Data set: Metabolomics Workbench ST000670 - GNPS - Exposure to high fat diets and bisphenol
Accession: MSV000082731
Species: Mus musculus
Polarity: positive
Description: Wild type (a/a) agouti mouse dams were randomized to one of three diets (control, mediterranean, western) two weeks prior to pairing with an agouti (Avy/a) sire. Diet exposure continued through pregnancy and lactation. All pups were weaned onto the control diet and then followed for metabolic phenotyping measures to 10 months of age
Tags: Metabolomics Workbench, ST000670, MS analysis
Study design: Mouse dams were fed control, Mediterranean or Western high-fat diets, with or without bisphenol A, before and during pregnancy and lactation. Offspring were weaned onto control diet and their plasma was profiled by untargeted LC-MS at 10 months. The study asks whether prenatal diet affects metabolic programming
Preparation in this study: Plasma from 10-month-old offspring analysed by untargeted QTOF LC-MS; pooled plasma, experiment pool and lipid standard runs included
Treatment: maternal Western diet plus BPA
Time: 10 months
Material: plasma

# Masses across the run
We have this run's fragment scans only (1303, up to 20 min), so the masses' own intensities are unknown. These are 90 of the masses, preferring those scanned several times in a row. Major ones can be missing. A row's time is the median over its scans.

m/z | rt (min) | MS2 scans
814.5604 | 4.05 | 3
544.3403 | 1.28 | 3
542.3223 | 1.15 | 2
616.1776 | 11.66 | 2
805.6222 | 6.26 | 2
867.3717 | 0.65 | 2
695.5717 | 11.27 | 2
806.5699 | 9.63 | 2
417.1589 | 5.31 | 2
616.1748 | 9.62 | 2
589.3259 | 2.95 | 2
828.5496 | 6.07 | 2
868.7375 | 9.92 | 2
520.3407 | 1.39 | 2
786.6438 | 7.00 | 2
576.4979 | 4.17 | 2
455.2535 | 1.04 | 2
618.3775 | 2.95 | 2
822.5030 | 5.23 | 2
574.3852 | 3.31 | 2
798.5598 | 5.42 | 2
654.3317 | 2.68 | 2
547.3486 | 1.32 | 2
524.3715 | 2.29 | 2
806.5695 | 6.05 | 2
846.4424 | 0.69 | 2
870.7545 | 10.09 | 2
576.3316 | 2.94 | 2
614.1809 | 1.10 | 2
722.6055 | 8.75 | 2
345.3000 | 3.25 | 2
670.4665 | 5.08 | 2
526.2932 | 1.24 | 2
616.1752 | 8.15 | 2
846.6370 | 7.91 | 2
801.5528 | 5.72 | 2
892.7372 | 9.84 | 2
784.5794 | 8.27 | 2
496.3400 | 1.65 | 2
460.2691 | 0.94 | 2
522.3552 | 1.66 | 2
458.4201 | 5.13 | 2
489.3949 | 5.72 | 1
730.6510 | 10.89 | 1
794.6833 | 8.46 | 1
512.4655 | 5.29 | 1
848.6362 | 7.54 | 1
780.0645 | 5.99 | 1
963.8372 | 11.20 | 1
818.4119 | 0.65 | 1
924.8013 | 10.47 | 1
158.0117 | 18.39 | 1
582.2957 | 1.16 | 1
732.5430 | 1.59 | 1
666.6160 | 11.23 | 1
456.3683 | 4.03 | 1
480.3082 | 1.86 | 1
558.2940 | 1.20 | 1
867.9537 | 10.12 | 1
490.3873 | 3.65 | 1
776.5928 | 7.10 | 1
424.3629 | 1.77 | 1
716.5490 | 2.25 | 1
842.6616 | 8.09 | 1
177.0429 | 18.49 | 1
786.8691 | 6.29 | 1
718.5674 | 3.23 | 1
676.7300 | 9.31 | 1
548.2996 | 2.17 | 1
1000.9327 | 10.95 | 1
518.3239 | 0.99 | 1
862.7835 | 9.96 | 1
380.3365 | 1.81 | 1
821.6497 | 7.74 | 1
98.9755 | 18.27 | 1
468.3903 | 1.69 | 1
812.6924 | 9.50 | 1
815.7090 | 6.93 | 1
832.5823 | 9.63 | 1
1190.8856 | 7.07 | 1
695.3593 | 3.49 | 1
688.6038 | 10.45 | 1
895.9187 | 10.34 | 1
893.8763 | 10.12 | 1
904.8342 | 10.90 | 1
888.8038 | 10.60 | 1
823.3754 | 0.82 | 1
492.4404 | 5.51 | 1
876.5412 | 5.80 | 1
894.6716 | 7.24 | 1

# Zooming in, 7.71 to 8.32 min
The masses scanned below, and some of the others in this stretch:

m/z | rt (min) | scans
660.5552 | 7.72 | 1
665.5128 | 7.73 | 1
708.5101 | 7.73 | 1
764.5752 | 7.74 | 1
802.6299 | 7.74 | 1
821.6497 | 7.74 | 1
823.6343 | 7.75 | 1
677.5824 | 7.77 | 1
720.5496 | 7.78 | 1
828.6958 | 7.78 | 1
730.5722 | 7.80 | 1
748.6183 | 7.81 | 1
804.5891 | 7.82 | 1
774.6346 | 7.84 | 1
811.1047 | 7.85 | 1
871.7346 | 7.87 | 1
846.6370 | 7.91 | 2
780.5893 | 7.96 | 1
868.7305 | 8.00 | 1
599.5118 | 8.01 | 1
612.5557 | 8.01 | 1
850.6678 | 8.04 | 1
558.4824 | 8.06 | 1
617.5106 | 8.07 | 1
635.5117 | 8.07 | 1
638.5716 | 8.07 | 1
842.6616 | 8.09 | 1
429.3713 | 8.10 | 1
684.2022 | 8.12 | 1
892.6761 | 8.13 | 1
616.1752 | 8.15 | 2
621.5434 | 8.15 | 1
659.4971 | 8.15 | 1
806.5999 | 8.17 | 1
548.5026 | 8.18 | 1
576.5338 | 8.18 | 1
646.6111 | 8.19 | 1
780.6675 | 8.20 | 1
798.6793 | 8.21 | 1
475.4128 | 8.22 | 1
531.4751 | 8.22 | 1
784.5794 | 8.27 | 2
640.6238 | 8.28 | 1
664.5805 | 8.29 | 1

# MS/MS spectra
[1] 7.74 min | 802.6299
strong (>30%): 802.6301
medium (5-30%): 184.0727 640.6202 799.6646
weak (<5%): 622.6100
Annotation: Fragments are those of a phosphatidylcholine. Mass fits PC 37:1, C45H88NO8P, as [M+H]+. Only the total of carbons and double bonds is known.

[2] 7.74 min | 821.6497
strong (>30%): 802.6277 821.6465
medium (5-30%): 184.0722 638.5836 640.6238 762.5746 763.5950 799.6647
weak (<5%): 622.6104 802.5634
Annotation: Lipid SM 41:2;O2 (C46H91N2O6P, [M+Na]+); chains and positions are not fixed. (p = 0.92)

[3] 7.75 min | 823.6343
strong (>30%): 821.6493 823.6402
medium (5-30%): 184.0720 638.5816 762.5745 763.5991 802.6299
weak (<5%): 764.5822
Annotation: Best ion formula, uncertain: C48H89NO7P+. What was isolated is the M+1 isotope of that ion.

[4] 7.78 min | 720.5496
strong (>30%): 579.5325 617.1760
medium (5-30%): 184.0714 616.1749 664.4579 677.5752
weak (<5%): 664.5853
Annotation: The ion is C39H79NO8P+. (p = 0.92)

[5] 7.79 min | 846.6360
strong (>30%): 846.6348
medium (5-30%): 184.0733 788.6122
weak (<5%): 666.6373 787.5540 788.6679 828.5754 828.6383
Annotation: Level 3: PC O-42:7 | C50H88NO7P | [M+H]+.

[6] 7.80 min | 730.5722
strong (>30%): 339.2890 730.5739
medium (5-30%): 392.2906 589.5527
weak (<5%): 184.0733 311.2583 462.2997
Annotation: The ion is C41H81NO7P+. (p = 1.00)

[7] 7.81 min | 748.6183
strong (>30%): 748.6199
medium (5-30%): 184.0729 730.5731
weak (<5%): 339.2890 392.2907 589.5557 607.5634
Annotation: Level 3: PC O-34:0 | C42H86NO7P | [M+H]+.

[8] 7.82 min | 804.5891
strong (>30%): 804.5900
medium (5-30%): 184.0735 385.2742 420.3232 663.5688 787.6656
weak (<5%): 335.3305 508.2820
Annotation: The ion is C47H83NO7P+. (p = 0.94) Class: Glycerophospholipids.

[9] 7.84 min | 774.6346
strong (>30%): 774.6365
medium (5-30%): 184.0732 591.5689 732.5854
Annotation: ether phosphatidylcholine; PC O-36:1; C44H88NO7P; [M+H]+. Only the total of carbons and double bonds is known.

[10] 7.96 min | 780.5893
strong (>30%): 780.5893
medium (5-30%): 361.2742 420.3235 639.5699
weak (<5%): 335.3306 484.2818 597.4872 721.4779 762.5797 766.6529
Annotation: Likely formula C45H82NO7P ([M+H]+, ion C45H83NO7P+). (p = 1.00)

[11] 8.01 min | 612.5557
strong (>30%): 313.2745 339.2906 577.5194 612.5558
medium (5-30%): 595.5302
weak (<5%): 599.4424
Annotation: diacylglycerol; DG 16:0_18:1; C37H70O5; [M+NH4]+.

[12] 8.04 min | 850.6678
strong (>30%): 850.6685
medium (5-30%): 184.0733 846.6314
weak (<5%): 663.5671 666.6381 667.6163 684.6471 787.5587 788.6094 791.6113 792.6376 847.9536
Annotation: ether phosphatidylcholine; PC O-42:5; C50H92NO7P; [M+H]+. Only the total of carbons and double bonds is known.

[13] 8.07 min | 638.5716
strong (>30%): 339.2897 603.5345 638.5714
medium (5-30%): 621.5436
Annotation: Lipid: DG 18:1_18:1 (C39H72O5, [M+NH4]+).

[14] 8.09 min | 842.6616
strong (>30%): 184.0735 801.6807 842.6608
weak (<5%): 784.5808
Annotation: PC 40:2, C48H92NO8P, [M+H]+; phosphatidylcholine by its class-specific fragments.

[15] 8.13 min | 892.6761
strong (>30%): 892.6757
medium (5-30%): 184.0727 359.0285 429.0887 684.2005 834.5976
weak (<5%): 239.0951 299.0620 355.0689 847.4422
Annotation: Fragments are those of a phosphatidylcholine. Mass fits PC 44:5, C52H94NO8P, as [M+H]+.

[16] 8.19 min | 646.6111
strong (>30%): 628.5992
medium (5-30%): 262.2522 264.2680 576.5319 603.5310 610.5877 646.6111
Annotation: Likely formula C42H79NO3 ([M+H]+, ion C42H80NO3+). (p = 0.98)

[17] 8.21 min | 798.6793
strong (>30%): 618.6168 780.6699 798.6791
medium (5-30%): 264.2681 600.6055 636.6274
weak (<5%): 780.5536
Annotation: The ion is C47H92NO8+. (p = 1.00)

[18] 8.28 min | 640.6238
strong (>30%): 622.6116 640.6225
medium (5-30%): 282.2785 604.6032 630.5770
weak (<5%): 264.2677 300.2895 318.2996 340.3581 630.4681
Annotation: The ion is C40H82NO4+. (p = 1.00)

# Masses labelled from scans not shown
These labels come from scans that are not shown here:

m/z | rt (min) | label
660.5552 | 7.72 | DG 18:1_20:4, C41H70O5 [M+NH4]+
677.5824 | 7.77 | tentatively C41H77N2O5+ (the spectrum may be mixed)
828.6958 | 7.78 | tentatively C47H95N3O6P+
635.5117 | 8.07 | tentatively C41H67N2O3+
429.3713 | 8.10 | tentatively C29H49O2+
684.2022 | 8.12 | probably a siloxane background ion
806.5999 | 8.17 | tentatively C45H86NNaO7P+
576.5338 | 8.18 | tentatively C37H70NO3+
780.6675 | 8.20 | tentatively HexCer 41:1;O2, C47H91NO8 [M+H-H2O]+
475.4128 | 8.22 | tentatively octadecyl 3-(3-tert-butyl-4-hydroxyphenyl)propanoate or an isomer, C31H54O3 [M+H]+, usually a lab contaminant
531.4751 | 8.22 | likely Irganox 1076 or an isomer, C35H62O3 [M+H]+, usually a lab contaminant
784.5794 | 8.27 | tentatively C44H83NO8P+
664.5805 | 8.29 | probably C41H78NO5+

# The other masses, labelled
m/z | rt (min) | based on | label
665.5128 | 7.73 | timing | probably [M+Na]+ of the molecule that gives 660.5552 (DG 18:1_20:4)
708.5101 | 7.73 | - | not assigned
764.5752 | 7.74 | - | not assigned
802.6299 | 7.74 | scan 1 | PC 37:1, C45H88NO8P [M+H]+
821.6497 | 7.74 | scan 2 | SM 41:2;O2, C46H91N2O6P [M+Na]+
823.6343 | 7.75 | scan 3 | perhaps an isotope peak of C48H89NO7P+
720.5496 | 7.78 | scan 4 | C39H79NO8P+
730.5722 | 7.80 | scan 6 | C41H81NO7P+
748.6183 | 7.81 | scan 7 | PC O-34:0, C42H86NO7P [M+H]+
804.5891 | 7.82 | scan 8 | C47H83NO7P+
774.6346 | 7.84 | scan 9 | PC O-36:1, C44H88NO7P [M+H]+
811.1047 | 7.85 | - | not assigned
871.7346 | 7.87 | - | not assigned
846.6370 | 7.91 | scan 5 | PC O-42:7, C50H88NO7P [M+H]+
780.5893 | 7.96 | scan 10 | probably C45H82NO7P [M+H]+
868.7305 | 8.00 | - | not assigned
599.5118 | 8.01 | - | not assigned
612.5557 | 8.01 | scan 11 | DG 16:0_18:1, C37H70O5 [M+NH4]+
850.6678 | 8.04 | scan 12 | PC O-42:5, C50H92NO7P [M+H]+
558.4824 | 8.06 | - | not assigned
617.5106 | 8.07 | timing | probably [M+Na]+ of the molecule that gives 612.5557 (DG 16:0_18:1)
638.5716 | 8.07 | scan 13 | DG 18:1_18:1, C39H72O5 [M+NH4]+
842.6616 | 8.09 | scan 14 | PC 40:2, C48H92NO8P [M+H]+
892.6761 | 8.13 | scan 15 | PC 44:5, C52H94NO8P [M+H]+
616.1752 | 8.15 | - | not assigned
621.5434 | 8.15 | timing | probably [M+H]+ of the molecule that gives 638.5716 (DG 18:1_18:1)
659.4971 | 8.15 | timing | probably [M+K]+ of the molecule that gives 638.5716 (DG 18:1_18:1)
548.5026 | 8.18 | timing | probably [M+NH4]+ of the molecule that gives 531.4751 (likely Irganox 1076 or an isomer), usually a lab contaminant
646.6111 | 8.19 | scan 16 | probably C42H79NO3 [M+H]+
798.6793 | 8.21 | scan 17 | C47H92NO8+
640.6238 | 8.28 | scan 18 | C40H82NO4+

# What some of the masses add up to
- At 7.72 min, 2 masses probably come from one molecule, DG 18:1_20:4 (C41H70O5): 660.5552 [M+NH4]+ and 665.5128 [M+Na]+.
- At 8.01 min, 2 masses probably come from one molecule, DG 16:0_18:1 (C37H70O5): 612.5557 [M+NH4]+ and 617.5106 [M+Na]+.
- At 8.07 min, 3 masses probably come from one molecule, DG 18:1_18:1 (C39H72O5): 638.5716 [M+NH4]+, 621.5434 [M+H]+ and 659.4971 [M+K]+.
- At 8.22 min, 2 masses probably come from one molecule, likely Irganox 1076 or an isomer (C35H62O3), usually a lab contaminant: 531.4751 [M+H]+ and 548.5026 [M+NH4]+.